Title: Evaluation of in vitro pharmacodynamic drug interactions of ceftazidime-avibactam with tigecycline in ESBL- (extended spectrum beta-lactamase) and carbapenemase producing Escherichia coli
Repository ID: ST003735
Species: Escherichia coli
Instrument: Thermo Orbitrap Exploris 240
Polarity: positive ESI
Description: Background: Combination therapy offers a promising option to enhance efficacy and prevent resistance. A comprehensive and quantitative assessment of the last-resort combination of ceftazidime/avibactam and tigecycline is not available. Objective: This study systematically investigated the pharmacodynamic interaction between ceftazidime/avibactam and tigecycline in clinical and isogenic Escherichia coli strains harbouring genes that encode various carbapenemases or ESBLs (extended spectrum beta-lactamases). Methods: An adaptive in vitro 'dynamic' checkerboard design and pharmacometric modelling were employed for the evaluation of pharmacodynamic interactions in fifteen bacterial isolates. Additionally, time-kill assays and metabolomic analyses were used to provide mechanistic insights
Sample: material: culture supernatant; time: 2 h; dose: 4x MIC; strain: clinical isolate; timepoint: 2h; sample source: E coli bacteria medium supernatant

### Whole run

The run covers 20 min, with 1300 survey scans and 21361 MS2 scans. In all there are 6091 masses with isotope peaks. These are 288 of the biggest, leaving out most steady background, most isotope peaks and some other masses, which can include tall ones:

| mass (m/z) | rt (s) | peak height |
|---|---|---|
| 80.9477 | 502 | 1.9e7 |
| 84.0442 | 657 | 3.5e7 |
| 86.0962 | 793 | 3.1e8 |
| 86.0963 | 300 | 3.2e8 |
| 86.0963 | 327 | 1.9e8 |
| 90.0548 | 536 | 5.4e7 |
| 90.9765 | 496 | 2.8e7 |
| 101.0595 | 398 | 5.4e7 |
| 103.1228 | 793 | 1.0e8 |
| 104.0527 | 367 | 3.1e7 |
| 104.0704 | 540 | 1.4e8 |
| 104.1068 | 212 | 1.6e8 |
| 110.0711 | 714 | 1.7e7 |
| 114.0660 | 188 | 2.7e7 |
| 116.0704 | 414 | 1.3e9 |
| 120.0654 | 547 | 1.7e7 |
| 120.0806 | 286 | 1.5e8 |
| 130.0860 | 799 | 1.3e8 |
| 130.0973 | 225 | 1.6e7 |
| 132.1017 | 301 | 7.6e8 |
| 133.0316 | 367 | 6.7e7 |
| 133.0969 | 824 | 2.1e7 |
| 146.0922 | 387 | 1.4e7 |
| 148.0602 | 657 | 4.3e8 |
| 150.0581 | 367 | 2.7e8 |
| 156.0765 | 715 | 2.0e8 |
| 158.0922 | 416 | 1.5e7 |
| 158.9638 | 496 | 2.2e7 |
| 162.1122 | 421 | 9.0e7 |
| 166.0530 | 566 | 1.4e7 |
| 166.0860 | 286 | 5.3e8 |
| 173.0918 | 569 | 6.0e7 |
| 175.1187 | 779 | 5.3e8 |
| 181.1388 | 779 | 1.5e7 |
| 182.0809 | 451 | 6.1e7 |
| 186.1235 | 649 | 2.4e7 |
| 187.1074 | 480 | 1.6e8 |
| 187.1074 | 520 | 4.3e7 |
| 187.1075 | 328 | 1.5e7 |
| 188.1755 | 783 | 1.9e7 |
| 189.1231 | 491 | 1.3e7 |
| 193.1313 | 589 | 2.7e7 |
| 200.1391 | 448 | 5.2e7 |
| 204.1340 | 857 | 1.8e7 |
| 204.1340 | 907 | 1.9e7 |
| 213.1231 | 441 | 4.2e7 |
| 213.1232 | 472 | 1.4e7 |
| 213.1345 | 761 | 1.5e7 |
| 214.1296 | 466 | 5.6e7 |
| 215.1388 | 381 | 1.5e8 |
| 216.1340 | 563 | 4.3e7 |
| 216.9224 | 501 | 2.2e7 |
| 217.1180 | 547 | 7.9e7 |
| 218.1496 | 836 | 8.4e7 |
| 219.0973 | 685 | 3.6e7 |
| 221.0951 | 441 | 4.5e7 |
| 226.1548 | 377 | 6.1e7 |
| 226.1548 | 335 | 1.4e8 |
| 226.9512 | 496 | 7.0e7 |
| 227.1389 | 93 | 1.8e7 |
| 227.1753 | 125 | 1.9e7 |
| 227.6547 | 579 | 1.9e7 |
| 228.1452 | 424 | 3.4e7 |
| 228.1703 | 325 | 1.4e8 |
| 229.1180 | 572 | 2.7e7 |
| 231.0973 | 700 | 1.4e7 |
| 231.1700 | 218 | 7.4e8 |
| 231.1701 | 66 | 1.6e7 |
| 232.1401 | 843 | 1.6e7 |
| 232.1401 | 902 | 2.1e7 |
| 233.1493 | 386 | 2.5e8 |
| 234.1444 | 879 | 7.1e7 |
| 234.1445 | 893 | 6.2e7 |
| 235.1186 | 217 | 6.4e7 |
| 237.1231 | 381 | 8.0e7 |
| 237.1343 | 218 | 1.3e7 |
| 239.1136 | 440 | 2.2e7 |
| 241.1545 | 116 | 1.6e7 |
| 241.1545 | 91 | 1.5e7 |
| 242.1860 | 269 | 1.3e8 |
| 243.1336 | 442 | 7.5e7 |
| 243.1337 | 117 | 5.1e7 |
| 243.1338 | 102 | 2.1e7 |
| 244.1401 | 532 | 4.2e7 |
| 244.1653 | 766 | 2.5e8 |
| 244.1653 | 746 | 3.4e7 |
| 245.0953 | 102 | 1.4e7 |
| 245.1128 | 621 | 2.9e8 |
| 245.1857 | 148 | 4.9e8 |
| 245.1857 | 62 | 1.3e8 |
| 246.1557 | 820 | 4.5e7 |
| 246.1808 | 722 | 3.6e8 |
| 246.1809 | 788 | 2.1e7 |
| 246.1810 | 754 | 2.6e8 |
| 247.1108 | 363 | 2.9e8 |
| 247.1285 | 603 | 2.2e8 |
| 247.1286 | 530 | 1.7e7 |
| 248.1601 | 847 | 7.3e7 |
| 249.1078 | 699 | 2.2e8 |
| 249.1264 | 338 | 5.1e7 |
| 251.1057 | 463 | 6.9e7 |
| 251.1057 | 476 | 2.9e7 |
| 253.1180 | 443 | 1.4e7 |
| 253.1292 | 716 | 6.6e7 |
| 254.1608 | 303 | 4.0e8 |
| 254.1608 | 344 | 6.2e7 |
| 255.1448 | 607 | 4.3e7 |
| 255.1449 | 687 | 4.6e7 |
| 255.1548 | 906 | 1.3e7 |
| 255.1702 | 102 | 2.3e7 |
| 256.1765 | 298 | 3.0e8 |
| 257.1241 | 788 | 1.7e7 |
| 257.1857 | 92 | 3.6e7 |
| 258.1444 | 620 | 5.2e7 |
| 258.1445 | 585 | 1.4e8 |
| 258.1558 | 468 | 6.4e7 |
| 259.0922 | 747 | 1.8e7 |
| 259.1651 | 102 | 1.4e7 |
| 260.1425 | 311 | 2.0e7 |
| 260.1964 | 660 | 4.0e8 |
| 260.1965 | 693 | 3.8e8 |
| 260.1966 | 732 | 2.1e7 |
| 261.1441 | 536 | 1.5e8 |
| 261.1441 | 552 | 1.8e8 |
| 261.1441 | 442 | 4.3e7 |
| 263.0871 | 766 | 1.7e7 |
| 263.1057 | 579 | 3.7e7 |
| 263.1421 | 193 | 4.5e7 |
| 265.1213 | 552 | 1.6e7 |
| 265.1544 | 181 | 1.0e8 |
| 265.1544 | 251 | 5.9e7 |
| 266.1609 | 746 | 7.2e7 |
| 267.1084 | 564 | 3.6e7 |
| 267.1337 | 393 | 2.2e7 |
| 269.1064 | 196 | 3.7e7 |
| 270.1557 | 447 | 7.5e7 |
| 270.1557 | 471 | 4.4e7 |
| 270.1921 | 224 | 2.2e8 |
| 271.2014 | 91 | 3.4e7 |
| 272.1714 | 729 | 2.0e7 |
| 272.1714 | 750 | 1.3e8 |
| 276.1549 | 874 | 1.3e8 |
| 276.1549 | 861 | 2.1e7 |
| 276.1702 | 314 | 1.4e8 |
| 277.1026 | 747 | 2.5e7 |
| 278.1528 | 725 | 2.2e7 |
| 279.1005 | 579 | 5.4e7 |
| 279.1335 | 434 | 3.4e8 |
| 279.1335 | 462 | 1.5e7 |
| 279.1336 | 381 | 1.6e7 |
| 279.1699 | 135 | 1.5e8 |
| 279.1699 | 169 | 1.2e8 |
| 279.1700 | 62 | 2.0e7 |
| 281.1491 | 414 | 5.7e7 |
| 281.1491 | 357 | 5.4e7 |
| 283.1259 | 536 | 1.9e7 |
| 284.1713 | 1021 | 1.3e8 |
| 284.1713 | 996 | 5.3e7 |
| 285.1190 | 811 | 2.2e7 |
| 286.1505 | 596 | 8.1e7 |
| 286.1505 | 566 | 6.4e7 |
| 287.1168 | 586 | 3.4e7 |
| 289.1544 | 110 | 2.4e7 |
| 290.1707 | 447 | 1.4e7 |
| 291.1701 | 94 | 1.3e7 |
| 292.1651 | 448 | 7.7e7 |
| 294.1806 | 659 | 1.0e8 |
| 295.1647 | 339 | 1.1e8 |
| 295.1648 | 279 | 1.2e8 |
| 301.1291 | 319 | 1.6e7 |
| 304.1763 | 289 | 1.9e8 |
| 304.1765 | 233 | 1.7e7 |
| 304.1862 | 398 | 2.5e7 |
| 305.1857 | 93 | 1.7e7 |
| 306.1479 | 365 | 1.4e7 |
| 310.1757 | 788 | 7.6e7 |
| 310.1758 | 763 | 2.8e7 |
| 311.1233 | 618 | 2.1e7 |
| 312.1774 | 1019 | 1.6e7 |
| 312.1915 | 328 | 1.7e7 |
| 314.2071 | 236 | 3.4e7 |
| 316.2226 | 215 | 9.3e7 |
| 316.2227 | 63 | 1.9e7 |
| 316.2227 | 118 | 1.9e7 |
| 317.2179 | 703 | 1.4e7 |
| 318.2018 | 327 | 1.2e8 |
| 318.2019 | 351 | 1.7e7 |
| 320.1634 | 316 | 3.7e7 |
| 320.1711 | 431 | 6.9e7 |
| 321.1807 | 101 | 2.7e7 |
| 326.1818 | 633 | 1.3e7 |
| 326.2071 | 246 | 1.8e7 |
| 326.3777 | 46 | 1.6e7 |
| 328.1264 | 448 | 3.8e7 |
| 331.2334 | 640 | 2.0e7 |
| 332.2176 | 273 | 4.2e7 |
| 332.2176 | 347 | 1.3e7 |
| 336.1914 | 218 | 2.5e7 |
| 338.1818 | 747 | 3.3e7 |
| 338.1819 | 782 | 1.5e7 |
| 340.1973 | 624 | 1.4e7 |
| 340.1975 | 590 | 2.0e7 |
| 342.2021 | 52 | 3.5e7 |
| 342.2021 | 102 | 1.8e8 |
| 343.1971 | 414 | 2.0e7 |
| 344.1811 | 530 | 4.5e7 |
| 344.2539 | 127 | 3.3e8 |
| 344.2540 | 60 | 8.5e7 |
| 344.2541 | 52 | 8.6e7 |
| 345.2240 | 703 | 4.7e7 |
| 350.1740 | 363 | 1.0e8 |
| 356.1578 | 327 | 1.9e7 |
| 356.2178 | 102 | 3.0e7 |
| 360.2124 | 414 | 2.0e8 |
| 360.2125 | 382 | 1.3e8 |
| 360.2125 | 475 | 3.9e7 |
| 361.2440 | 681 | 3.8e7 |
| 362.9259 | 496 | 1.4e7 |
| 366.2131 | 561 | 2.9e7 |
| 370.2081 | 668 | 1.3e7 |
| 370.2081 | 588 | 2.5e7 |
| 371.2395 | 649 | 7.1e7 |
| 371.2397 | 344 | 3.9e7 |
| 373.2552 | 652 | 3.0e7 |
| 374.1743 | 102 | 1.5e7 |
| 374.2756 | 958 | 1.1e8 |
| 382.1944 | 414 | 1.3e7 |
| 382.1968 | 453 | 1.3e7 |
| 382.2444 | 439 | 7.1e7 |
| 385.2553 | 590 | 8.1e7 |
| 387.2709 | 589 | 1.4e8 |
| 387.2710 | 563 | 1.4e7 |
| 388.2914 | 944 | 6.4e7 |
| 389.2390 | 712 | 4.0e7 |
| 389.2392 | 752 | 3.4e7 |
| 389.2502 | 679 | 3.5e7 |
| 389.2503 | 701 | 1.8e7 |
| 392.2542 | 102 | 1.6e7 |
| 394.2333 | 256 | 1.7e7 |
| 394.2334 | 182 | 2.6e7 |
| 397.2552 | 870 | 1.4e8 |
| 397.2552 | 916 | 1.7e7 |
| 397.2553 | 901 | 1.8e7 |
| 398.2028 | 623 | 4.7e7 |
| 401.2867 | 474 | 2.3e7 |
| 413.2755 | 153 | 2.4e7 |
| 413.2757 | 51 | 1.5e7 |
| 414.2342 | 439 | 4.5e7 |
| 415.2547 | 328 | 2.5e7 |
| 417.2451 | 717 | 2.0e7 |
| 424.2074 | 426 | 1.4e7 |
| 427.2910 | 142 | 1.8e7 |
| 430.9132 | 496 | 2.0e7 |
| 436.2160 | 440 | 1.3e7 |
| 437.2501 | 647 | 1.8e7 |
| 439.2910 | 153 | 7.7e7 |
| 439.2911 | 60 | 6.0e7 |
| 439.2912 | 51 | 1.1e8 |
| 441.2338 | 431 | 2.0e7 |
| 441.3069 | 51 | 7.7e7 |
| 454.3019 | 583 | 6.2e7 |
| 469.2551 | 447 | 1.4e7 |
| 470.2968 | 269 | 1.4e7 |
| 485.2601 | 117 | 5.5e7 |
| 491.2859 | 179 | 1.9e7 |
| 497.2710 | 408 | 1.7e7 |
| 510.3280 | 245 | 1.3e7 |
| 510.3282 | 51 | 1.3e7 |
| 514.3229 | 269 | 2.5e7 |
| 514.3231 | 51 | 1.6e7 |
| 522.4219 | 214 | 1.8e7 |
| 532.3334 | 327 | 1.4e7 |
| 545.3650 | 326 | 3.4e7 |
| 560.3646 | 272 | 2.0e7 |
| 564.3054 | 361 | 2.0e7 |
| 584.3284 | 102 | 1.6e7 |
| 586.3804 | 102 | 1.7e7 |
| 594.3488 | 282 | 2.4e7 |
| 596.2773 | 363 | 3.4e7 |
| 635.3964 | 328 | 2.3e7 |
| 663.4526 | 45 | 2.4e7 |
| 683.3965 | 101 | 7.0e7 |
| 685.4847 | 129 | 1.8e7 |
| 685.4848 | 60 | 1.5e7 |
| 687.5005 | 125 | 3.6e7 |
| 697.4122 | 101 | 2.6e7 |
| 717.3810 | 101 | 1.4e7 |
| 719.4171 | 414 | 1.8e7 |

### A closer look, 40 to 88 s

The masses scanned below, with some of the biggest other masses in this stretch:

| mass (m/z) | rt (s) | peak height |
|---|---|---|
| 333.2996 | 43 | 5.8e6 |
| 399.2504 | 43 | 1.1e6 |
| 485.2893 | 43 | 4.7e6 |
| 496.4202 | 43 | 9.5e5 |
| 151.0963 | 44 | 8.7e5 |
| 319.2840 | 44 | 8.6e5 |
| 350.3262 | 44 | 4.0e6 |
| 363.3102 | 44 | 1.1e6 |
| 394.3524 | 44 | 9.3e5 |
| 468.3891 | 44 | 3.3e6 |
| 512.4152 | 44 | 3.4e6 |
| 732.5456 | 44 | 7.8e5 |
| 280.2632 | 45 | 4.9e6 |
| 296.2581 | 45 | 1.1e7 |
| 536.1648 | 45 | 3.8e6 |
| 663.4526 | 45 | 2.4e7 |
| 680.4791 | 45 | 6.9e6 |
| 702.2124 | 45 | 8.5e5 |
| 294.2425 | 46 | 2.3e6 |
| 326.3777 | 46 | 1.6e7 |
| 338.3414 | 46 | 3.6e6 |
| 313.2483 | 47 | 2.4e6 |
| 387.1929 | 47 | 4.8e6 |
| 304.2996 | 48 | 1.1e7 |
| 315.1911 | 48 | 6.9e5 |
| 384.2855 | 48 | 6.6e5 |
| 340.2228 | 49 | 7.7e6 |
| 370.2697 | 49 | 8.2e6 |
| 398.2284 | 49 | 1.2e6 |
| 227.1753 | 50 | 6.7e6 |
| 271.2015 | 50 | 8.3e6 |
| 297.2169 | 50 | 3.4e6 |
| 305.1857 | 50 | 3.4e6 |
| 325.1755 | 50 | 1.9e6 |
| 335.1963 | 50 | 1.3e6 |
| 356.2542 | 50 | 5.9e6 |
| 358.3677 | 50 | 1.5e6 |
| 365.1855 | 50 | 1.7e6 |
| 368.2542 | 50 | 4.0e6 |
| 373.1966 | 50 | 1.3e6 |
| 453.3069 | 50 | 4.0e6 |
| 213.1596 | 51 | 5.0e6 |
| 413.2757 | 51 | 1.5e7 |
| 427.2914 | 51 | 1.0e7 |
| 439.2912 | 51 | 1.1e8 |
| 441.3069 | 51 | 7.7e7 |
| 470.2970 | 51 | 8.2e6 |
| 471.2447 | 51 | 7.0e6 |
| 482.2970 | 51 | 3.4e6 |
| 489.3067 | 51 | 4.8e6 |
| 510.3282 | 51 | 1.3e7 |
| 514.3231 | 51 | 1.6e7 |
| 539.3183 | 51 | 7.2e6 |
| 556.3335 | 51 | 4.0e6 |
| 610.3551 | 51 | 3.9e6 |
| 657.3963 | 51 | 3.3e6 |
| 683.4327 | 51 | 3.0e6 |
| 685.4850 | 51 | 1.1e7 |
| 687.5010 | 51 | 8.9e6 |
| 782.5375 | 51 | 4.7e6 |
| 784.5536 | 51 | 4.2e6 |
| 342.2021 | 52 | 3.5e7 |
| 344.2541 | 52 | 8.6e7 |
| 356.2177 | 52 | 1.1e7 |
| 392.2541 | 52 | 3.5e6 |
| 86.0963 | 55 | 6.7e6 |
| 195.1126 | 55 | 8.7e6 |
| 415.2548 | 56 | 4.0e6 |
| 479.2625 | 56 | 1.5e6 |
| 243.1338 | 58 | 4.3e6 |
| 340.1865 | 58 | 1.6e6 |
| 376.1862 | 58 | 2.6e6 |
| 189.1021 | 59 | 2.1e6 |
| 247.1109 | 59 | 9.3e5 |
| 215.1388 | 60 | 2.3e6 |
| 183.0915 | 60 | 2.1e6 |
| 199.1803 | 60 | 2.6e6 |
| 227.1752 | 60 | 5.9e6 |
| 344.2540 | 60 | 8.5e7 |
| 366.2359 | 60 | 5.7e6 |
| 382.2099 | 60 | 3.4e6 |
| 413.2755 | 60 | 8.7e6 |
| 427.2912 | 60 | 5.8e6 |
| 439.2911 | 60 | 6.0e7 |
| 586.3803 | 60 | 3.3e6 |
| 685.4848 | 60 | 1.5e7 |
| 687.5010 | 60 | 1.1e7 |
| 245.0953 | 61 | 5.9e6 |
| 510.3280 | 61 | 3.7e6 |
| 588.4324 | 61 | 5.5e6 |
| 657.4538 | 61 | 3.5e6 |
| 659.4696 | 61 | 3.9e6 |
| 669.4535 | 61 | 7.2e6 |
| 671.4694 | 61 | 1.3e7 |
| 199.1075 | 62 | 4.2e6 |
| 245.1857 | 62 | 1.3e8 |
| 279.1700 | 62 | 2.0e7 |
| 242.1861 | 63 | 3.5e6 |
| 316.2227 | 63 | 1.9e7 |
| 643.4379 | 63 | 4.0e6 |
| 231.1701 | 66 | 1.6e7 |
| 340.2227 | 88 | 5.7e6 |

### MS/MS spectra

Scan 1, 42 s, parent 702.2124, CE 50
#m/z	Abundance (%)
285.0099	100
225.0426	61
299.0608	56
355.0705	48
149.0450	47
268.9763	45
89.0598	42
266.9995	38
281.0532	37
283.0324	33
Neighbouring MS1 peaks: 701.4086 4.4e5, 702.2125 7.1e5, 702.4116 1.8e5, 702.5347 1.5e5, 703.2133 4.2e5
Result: Small ions: 89.0598 C4H9O2+. Commonly read as 89.0598 (polyethylene glycol unit), though other structures fit.

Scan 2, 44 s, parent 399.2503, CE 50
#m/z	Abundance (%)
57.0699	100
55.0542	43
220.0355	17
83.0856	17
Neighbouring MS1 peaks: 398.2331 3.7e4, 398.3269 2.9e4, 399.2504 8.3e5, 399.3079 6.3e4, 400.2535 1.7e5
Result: [M+H]+ of C18H39O7P; best candidate, uncertain: Tri(butoxyethyl)phosphate, CCCCOCCOP(=O)(OCCOCCCC)OCCOCCCC. Confidence 0.63.
Peak assignments:
- 55.0542 C4H7+
- 57.0699 C4H9+
- 83.0856 C6H11+
Chance of each structure for C18H39O7P [M+H]+:
- Tri(butoxyethyl)phosphate, CCCCOCCOP(=O)(OCCOCCCC)OCCOCCCC (0.63)
- tris[2-(2-methylpropoxy)ethyl] phosphate, CC(C)COCCOP(=O)(OCCOCC(C)C)OCCOCC(C)C (0.16)
- something else (0.21)

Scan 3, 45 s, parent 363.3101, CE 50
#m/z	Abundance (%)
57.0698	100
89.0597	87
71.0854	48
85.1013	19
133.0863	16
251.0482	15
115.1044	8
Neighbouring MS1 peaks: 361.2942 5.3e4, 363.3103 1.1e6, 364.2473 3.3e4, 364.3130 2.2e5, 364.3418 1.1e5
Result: Likely 3,6,9,12-Tetraoxatetracosan-1-ol, CCCCCCCCCCCCOCCOCCOCCOCCO or a close isomer (C20H42O5, [M+H]+). Confidence 0.89. Class: Organooxygen compounds.
Peak assignments:
- 57.0698 C4H9+
- 71.0854 C5H11+
- 85.1013 C6H13+

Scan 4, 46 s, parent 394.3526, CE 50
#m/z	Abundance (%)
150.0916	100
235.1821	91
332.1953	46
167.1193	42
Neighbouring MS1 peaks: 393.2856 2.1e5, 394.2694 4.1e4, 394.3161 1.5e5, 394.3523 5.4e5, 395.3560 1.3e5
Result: Ion formula probably C21H48NO5+. A better scan would help confirm this. Much of the strong signal is not assigned to this ion.

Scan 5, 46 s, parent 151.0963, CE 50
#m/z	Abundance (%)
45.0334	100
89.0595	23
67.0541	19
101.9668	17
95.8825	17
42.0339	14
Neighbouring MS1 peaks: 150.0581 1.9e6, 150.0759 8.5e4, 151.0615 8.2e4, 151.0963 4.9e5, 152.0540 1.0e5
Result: Likely Triethylene glycol, OCCOCCOCCO (C6H14O4, [M+H]+). Confidence 0.75.
Peak assignments:
- 45.0334 C2H5O+
- 67.0541 C5H7+
- 89.0595 C4H9O2+ from *CCOCCO
Chance of each structure for C6H14O4 [M+H]+:
- Triethylene glycol, OCCOCCOCCO (0.75)
- something else (0.25)

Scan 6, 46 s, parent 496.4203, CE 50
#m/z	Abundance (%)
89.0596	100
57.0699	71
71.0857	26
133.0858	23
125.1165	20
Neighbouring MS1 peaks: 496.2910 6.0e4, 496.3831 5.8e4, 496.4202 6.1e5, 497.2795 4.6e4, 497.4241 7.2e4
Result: Likely formula C26H54O7 ([M+NH4]+, ion C26H58NO7+). Confidence 0.82.
Peak assignments:
- 57.0699 C4H9+
- 71.0857 C5H11+
Chance of each structure for C26H54O7 [M+NH4]+:
- 3,6,9,12,15,18-Hexaoxadotriacontan-1-ol, CCCCCCCCCCCCCCOCCOCCOCCOCCOCCOCCO (0.44)
- CCCCCCCCCCOCCOCCOCCOCCOCCOCCOCCCC (0.04)
- something else (0.52)

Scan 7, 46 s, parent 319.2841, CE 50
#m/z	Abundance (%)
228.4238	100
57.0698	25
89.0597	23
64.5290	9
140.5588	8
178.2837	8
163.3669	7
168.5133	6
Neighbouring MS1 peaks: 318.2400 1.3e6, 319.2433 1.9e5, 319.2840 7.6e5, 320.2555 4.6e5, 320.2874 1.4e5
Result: Ion formula C18H39O4+; adduct and structure open. A better scan would help confirm this. Much of the strong signal is not assigned to this ion.

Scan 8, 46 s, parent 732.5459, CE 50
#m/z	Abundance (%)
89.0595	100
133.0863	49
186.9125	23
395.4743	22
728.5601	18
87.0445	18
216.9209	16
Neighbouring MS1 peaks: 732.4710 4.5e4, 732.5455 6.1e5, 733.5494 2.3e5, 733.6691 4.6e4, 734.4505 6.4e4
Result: [M+NH4]+ of C36H74O13; a weak lead is CCCCCCCCCCCCOCCOCCOCCOCCOCCOCCOCCOCCOCCOCCOCCOCCO or something close to it. Confidence 0.55. Class: Organooxygen compounds.
Peak assignments:
- 87.0445 C4H7O2+
- 89.0595 C4H9O2+
- 133.0863 C6H13O3+

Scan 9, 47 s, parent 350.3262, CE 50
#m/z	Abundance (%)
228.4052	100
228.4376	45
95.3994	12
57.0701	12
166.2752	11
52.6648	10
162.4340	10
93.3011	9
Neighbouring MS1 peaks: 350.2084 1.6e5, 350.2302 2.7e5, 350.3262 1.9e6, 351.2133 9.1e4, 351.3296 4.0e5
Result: Ion formula probably C19H44NO4+. Another ion of the same compound would help confirm this. Much of the strong signal is not assigned to this ion.

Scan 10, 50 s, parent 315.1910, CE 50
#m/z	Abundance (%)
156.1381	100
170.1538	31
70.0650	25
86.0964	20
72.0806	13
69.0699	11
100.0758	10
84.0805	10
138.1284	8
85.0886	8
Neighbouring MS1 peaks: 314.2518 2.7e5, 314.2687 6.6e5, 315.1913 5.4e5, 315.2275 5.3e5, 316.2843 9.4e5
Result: Likely formula C15H26N2O5 ([M+H]+, ion C15H27N2O5+). Confidence 0.88. Class: Carboxylic acids and derivatives. The spectrum may be mixed.
Peak assignments:
- 69.0699 C5H9+
- 70.0650 C4H8N+
- 72.0806 C4H10N+
- 84.0805 C5H10N+
- 86.0964 C5H12N+
- 100.0758 C5H10NO+
- 138.1284 C9H16N+
- 156.1381 C9H18NO+
- 170.1538 C10H20NO+

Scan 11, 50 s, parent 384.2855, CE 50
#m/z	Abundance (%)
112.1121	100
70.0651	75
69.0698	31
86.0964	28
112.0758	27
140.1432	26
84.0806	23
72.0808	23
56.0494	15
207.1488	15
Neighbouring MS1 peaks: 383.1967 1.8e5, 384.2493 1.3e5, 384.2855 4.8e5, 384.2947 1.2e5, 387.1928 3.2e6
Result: Likely formula C20H37N3O4 ([M+H]+, ion C20H38N3O4+). Confidence 0.75.
Peak assignments:
- 56.0494 C3H6N+
- 69.0698 C5H9+
- 70.0651 C4H8N+
- 72.0808 C4H10N+
- 84.0806 C5H10N+
- 86.0964 C5H12N+
- 112.0758 C6H10NO+
- 112.1121 C7H14N+
- 140.1432 C9H18N+
- 207.1488 C12H19N2O+

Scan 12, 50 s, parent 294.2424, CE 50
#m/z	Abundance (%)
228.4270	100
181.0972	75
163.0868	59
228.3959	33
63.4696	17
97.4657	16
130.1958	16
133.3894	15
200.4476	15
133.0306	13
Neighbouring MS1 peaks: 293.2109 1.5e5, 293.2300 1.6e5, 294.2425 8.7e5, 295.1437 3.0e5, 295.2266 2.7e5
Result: Ion formula probably C18H32NO2+. Much of the strong signal is not assigned to this ion.

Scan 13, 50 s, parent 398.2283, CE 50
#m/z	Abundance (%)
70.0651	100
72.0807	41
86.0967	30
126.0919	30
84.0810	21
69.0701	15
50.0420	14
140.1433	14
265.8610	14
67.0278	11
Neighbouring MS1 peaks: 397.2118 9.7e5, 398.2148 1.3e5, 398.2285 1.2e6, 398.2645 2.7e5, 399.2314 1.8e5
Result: Ion formula probably C19H32N3O6+. Another ion of the same compound would help confirm this. Confidence 0.57.
Peak assignments:
- 69.0701 C5H9+
- 70.0651 C4H8N+
- 72.0807 C4H10N+
- 84.0810 C5H10N+
- 86.0967 C5H12N+
- 126.0919 C7H12NO+
- 140.1433 C9H18N+

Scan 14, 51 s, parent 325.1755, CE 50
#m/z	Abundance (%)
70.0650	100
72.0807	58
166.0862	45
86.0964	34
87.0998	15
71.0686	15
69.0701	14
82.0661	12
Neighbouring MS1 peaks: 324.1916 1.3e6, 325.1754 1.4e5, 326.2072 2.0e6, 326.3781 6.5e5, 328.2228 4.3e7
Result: Likely formula C16H24N2O5 ([M+H]+, ion C16H25N2O5+). Confidence 0.73. The spectrum may be mixed.
Peak assignments:
- 69.0701 C5H9+
- 70.0650 C4H8N+
- 72.0807 C4H10N+
- 86.0964 C5H12N+
- 166.0862 C9H12NO2+

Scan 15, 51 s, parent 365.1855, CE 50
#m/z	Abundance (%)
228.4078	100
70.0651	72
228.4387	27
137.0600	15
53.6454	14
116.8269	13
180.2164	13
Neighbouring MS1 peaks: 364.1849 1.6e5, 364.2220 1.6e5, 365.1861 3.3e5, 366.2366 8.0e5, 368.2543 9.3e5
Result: Ion formula C22H25N2O3+; adduct and structure open. Much of the strong signal is not assigned to this ion.

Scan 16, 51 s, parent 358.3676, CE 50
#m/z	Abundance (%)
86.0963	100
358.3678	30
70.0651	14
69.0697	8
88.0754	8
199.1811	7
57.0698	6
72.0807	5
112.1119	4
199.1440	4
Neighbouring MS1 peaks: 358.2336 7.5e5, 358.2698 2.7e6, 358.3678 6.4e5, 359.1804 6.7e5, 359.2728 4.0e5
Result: Ion formula C22H48NO2+; adduct and structure open. A better scan would help confirm this. Confidence 0.98. The spectrum may be mixed.
Peak assignments:
- 57.0698 C4H9+
- 69.0697 C5H9+
- 70.0651 C4H8N+
- 72.0807 C4H10N+
- 86.0963 C5H12N+
- 88.0754 C4H10NO+
- 358.3678 C22H48NO2+ precursor

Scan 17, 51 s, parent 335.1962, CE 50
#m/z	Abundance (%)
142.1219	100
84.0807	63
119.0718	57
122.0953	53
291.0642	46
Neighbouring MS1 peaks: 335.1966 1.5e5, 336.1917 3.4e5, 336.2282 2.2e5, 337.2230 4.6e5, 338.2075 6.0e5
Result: Likely formula C18H26N2O4 ([M+H]+, ion C18H27N2O4+). Confidence 0.74.
Peak assignments:
- 84.0807 C5H10N+
- 142.1219 C8H16NO+

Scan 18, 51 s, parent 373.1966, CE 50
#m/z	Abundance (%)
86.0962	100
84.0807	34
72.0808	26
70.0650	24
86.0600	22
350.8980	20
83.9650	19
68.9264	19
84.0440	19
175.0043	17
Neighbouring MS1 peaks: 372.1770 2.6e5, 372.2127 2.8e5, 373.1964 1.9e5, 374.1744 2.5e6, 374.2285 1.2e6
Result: Tentative formulas, best first: C17H29N2O7+ 0.36. Small ions: 86.0962 C5H12N+, 86.0600 C4H8NO+, 84.0807 C5H10N+, 84.0440 C4H6NO+, 72.0808 C4H10N+, 70.0650 C4H8N+. Commonly read as 86.0962 (leucine or isoleucine immonium), 84.0807 (lysine or pipecolate immonium), 84.0440 (glutamate or glutamine fragment), though other structures fit.

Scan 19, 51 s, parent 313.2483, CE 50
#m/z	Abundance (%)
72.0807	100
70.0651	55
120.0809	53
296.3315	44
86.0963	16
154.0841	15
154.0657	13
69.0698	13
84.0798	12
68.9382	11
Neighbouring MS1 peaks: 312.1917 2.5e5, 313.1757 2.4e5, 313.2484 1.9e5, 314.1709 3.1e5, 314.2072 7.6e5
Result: Ion formula C17H33N2O3+; adduct and structure open. Confidence 0.91. Class: Carboxylic acids and derivatives. A better scan would help confirm this. The spectrum may be mixed.
Peak assignments:
- 69.0698 C5H9+
- 70.0651 C4H8N+
- 72.0807 C4H10N+
- 84.0798 C5H10N+
- 86.0963 C5H12N+
- 120.0809 C8H10N+

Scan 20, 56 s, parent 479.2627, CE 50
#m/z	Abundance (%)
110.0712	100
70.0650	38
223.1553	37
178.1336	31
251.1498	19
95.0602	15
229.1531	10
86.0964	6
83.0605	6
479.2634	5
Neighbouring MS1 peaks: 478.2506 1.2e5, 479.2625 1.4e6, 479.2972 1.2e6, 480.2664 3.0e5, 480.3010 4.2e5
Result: Likely formula C22H40N4O5 ([M+K]+, ion C22H40KN4O5+). Another ion of the same compound would help confirm this. Confidence 0.83.
Peak assignments:
- 70.0650 C4H8N+
- 83.0605 C4H7N2+
- 86.0964 C5H12N+
- 95.0602 C5H7N2+
- 110.0712 C5H8N3+
- 178.1336 C10H16N3+
- 223.1553 C11H19N4O+
- 251.1498 C12H19N4O2+
- 479.2634 C22H40KN4O5+ precursor

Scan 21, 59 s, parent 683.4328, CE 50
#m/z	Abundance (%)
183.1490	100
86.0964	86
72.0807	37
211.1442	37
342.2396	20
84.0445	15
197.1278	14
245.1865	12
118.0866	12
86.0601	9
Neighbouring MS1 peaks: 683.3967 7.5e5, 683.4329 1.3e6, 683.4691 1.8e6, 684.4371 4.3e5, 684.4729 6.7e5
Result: Likely formula C33H58N6O9 ([M+H]+, ion C33H59N6O9+). Confidence 0.79. The spectrum may be mixed.
Peak assignments:
- 72.0807 C4H10N+
- 84.0445 C4H6NO+
- 86.0601 C4H8NO+
- 86.0964 C5H12N+
- 118.0866 C5H12NO2+
- 183.1490 C10H19N2O+
- 197.1278 C10H17N2O2+
- 211.1442 C11H19N2O2+
- 245.1865 C12H25N2O3+

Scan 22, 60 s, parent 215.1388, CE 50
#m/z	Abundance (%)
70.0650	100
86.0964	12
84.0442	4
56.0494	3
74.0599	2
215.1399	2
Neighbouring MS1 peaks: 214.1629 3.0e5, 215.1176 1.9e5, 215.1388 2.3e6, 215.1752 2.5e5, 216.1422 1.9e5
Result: [M+H]+, C10H18N2O3, CC(C)C(NC(=O)C1CCCN1)C(=O)O, H-Pro-Val-OH [level 2].
Peak assignments:
- 70.0650 C4H8N+ pyrrolinium (proline/pyrrolidine immonium)
- 74.0599 C3H8NO+
- 84.0442 C4H6NO+
- 86.0964 C5H12N+
- 215.1399 C10H19N2O3+ precursor

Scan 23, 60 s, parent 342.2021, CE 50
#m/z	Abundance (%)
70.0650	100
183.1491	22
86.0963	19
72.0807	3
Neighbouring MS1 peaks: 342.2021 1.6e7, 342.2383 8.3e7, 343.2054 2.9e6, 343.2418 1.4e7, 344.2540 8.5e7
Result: Likely formula C16H27N3O5 ([M+H]+, ion C16H28N3O5+). Confidence 0.98.
Peak assignments:
- 70.0650 C4H8N+
- 86.0963 C5H12N+
- 183.1491 C10H19N2O+

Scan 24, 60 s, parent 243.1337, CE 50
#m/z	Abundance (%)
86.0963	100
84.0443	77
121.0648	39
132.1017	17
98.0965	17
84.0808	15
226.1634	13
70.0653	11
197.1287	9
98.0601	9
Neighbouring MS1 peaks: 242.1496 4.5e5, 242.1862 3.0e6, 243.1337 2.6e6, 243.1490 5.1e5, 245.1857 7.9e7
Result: Ion formula C11H19N2O4+; adduct and structure open. Confidence 1.00. Class: Carboxylic acids and derivatives.
Peak assignments:
- 70.0653 C4H8N+
- 84.0443 C4H6NO+
- 84.0808 C5H10N+
- 86.0963 C5H12N+
- 98.0601 C5H8NO+
- 98.0965 C6H12N+
- 121.0648 C8H9O+
- 132.1017 C6H14NO2+
- 197.1287 C10H17N2O2+ (loss of CH2O2)

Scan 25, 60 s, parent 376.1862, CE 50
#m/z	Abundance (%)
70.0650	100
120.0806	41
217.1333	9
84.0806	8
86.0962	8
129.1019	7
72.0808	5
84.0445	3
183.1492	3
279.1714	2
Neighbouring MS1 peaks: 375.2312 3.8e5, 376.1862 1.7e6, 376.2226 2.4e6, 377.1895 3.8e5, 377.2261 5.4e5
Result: Likely formula C19H25N3O5 ([M+H]+, ion C19H26N3O5+). Confidence 0.98.
Peak assignments:
- 70.0650 C4H8N+
- 72.0808 C4H10N+
- 84.0806 C5H10N+
- 86.0962 C5H12N+
- 120.0806 C8H10N+
- 129.1019 C6H13N2O+
- 217.1333 C13H17N2O+

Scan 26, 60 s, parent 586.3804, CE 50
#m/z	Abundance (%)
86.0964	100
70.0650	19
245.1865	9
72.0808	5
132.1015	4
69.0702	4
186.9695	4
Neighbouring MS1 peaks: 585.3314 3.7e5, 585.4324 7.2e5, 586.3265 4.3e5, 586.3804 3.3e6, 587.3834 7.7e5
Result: Ion formula probably C28H52N5O8+. Confidence 0.63.
Peak assignments:
- 70.0650 C4H8N+
- 72.0808 C4H10N+
- 86.0964 C5H12N+
- 132.1015 C6H14NO2+
- 245.1865 C12H25N2O3+

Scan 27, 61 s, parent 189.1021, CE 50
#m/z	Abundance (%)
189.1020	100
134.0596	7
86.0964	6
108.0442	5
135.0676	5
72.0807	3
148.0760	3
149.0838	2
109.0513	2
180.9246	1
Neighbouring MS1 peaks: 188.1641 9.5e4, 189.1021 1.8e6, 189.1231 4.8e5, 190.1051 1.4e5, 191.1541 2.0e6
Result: Ion formula C11H13N2O+; adduct and structure open. Confidence 0.95.
Peak assignments:
- 108.0442 C6H6NO+ (loss of C5H7N)
- 109.0513 C6H7NO+•
- 134.0596 C8H8NO+ (loss of C3H5N)
- 135.0676 C8H9NO+•
- 148.0760 C9H10NO+ (loss of C2H3N)
- 149.0838 C9H11NO+•
- 189.1020 C11H13N2O+ precursor

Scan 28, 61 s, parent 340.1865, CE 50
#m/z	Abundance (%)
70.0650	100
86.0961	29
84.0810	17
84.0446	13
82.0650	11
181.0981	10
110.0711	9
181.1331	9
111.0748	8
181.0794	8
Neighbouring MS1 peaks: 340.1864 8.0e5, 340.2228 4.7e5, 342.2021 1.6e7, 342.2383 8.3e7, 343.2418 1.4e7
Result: Ion formula C16H26N3O5+; adduct and structure open. Confidence 0.98.
Peak assignments:
- 70.0650 C4H8N+
- 82.0650 C5H8N+
- 84.0446 C4H6NO+
- 84.0810 C5H10N+
- 86.0961 C5H12N+
- 110.0711 C5H8N3+
- 181.1331 C10H17N2O+

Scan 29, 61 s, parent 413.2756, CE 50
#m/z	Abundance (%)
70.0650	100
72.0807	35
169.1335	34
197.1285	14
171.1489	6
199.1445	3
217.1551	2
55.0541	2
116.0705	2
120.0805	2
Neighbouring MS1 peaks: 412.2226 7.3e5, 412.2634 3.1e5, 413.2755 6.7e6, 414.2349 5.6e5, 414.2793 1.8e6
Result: Likely formula C20H36N4O5 ([M+H]+, ion C20H37N4O5+). Confidence 1.00.
Peak assignments:
- 70.0650 C4H8N+
- 72.0807 C4H10N+
- 169.1335 C9H17N2O+
- 171.1489 C9H19N2O+
- 197.1285 C10H17N2O2+
Chance of each structure for C20H36N4O5 [M+H]+:
- CC(C)C(NC(=O)C(NC(=O)C(NC(=O)C1CCCN1)C(C)C)C(C)C)C(=O)O (in silico) (0.20)
- something else (0.80)

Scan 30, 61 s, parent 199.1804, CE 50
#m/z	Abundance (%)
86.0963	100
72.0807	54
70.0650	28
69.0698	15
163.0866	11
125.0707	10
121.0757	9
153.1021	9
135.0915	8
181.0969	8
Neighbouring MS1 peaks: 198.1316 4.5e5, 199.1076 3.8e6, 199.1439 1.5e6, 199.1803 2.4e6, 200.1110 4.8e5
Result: Ion formula C11H23N2O+; adduct and structure open. Possibly formed in the source. Confidence 1.00.
Peak assignments:
- 69.0698 C5H9+
- 70.0650 C4H8N+
- 72.0807 C4H10N+
- 86.0963 C5H12N+

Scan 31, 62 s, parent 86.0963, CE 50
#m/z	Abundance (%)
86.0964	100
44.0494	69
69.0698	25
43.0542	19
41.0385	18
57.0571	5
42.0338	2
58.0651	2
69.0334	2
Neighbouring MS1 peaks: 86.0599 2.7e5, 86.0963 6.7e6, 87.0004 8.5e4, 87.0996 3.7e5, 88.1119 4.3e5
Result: Ion formula C5H12N+; adduct and structure open. Possibly formed in the source. Confidence 1.00.
Peak assignments:
- 41.0385 C3H5+ (loss of C2H7N)
- 43.0542 C3H7+ (loss of C2H5N)
- 44.0494 C2H6N+ (loss of C3H6)
- 69.0698 C5H9+ (loss of NH3)
- 86.0964 C5H12N+ precursor

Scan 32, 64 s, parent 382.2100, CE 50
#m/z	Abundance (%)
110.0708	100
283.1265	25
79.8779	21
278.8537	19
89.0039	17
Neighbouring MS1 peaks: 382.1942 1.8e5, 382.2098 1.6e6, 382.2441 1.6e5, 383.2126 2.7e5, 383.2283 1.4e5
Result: [M+K]+ of C17H33N3O4; a weak lead is Leu-Ile-Val, CCC(C)C(NC(=O)C(N)CC(C)C)C(=O)NC(C(=O)O)C(C)C or something close to it. Another ion of the same compound would help confirm this. Confidence 0.51.
Peak assignments:
- 110.0708 C5H8N3+

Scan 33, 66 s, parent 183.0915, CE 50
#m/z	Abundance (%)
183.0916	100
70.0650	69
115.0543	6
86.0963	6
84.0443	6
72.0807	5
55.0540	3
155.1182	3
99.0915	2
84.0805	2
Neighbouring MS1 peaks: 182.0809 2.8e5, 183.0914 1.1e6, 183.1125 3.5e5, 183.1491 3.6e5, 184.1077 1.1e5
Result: Ion formula C12H11N2+; adduct and structure open.

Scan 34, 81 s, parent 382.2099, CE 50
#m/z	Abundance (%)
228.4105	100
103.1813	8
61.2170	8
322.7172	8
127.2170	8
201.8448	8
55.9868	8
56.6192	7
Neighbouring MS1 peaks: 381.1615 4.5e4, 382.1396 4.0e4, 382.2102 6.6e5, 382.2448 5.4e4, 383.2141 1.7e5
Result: Ion formula C17H33KN3O4+; adduct and structure open. Another ion of the same compound would help confirm this. Much of the strong signal is not assigned to this ion.

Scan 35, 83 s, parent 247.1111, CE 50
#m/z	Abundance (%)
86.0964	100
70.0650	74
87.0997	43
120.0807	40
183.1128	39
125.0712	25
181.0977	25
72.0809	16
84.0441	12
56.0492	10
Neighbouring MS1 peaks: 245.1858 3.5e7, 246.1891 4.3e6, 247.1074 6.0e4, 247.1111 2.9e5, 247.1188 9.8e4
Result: Ion formula probably C10H19N2O3S+. Confidence 0.55. The spectrum may be mixed.
Peak assignments:
- 56.0492 C3H6N+
- 70.0650 C4H8N+
- 72.0809 C4H10N+
- 84.0441 C4H6NO+
- 86.0964 C5H12N+
- 120.0807 C8H10N+
- 125.0712 C6H9N2O+
- 181.0977 C9H13N2O2+
- 183.1128 C9H15N2O2+ (loss of CH4OS)

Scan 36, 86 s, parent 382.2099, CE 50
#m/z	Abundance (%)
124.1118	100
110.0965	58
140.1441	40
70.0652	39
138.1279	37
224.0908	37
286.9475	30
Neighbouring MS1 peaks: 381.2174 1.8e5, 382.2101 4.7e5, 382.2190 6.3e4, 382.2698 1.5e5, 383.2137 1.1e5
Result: [M+K]+ of C17H33N3O4; a weak lead is Leu-Ile-Val, CCC(C)C(NC(=O)C(N)CC(C)C)C(=O)NC(C(=O)O)C(C)C or something close to it. Another ion of the same compound would help confirm this. Confidence 0.51.
Peak assignments:
- 70.0652 C4H8N+
- 110.0965 C7H12N+
- 124.1118 C8H14N+
- 138.1279 C9H16N+
- 140.1441 C9H18N+

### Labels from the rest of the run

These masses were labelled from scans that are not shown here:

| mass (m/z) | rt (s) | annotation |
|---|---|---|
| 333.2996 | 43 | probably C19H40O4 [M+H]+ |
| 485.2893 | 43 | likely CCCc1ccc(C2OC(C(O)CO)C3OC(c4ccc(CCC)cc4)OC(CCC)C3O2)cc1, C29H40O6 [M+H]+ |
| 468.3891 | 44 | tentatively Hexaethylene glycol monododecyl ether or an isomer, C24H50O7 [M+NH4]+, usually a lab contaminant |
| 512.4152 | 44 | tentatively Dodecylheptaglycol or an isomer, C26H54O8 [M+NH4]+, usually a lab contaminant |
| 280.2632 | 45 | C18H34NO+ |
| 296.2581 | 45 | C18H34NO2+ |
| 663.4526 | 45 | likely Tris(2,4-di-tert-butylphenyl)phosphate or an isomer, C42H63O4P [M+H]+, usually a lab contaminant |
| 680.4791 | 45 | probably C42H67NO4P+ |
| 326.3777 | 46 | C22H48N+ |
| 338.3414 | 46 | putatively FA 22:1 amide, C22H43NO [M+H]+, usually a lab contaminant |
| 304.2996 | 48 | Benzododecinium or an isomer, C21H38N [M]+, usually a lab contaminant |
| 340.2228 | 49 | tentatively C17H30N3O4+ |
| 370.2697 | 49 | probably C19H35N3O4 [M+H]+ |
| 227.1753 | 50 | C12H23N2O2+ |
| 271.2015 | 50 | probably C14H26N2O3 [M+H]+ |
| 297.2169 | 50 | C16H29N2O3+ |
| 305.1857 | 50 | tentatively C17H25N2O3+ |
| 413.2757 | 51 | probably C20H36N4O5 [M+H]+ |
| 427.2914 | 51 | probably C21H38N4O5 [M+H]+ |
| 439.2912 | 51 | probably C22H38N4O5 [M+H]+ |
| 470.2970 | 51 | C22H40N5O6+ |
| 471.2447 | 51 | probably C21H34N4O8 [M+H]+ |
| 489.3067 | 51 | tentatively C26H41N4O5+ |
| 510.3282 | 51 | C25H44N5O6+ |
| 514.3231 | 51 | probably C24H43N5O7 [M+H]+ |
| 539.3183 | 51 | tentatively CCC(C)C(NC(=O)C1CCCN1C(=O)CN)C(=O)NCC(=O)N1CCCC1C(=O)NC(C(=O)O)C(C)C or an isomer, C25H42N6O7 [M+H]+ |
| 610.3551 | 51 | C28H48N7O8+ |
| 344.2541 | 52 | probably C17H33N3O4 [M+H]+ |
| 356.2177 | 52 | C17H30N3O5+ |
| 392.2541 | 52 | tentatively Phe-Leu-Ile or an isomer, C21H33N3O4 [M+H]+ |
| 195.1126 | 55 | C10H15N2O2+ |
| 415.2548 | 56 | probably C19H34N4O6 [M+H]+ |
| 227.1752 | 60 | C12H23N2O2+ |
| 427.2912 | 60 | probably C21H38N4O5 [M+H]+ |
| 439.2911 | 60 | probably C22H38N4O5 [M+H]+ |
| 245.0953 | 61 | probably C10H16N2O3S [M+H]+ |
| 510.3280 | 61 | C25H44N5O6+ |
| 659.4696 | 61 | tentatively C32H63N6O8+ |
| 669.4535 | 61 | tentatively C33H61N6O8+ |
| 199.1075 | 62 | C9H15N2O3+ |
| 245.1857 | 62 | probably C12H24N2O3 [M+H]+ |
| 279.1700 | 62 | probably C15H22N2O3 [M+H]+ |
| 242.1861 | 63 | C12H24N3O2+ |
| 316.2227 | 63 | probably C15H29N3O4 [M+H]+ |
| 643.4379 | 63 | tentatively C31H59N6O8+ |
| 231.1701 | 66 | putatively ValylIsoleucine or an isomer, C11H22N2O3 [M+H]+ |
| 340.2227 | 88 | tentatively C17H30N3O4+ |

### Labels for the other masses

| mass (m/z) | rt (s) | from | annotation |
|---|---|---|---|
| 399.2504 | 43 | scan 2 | tentatively Tri(butoxyethyl)phosphate, C18H39O7P [M+H]+, usually a lab contaminant |
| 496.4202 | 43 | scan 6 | probably C26H54O7 [M+NH4]+ |
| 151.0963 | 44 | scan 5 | likely Triethylene glycol, C6H14O4 [M+H]+, usually a lab contaminant |
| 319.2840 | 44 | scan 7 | probably C18H39O4+ (the spectrum may be mixed) |
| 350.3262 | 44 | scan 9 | tentatively C19H44NO4+ (the spectrum may be mixed) |
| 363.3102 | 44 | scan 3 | likely 3,6,9,12-Tetraoxatetracosan-1-ol or an isomer, C20H42O5 [M+H]+, usually a lab contaminant |
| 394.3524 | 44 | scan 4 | tentatively C21H48NO5+ (the spectrum may be mixed) |
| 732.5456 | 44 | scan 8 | tentatively CCCCCCCCCCCCOCCOCCOCCOCCOCCOCCOCCOCCOCCOCCOCCOCCO or an isomer, C36H74O13 [M+NH4]+, usually a lab contaminant |
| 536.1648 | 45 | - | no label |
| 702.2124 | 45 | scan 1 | no label |
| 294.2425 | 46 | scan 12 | tentatively C18H32NO2+ (the spectrum may be mixed) |
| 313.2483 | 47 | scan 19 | probably C17H33N2O3+ (the spectrum may be mixed) |
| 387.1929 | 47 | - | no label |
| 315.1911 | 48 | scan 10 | probably C15H26N2O5 [M+H]+ (the spectrum may be mixed) |
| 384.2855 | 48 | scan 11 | probably C20H37N3O4 [M+H]+ |
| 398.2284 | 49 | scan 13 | tentatively C19H32N3O6+ |
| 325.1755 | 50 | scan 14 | probably C16H24N2O5 [M+H]+ (the spectrum may be mixed) |
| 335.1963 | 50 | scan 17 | probably C18H26N2O4 [M+H]+ |
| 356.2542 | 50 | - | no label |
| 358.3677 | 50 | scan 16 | probably C22H48NO2+ (the spectrum may be mixed) |
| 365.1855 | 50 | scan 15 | probably C22H25N2O3+ (the spectrum may be mixed) |
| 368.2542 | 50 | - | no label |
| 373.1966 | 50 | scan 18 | no label |
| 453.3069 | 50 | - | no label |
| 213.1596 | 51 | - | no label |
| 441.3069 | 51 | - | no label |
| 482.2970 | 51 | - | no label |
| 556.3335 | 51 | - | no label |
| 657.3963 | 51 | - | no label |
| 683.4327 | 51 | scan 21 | probably C33H58N6O9 [M+H]+ (the spectrum may be mixed) |
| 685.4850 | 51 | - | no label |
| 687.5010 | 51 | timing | probably [2M+H]+ of the molecule that gives 344.2541 (C17H33N3O4) |
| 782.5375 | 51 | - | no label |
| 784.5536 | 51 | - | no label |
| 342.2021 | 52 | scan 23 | probably C16H27N3O5 [M+H]+ |
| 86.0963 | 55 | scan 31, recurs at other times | C5H12N+ (perhaps background, or a peak's tail) |
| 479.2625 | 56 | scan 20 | probably C22H40N4O5 [M+K]+ |
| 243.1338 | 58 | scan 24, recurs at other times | C11H19N2O4+ (perhaps background, or a peak's tail) |
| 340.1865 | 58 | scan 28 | C16H26N3O5+ |
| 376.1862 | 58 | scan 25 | probably C19H25N3O5 [M+H]+ |
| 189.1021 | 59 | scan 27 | C11H13N2O+ |
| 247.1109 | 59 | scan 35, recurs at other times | tentatively C10H19N2O3S+ (the spectrum may be mixed) (perhaps background, or a peak's tail) |
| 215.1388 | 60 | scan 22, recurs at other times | putatively H-Pro-Val-OH, C10H18N2O3 [M+H]+ (perhaps background, or a peak's tail) |
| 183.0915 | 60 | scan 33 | probably C12H11N2+ |
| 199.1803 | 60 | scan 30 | C11H23N2O+ |
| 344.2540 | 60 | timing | probably [M+H]+ of the molecule that gives 382.2099 (tentatively Leu-Ile-Val or an isomer) |
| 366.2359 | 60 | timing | probably [M+Na]+ of the molecule that gives 382.2099 (tentatively Leu-Ile-Val or an isomer) |
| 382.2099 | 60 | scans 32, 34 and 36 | tentatively Leu-Ile-Val or an isomer, C17H33N3O4 [M+K]+ |
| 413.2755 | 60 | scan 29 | probably C20H36N4O5 [M+H]+ |
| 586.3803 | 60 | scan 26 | tentatively C28H52N5O8+ |
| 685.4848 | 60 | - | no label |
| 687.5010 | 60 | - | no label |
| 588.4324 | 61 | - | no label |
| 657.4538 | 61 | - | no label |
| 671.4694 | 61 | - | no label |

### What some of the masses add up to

- At 52 s, 2 masses probably come from one molecule, C17H33N3O4: 344.2541 [M+H]+ and 687.5010 [2M+H]+.
- At 60 s, 3 masses probably come from one molecule, tentatively Leu-Ile-Val or an isomer (C17H33N3O4): 382.2099 [M+K]+, 344.2540 [M+H]+ and 366.2359 [M+Na]+.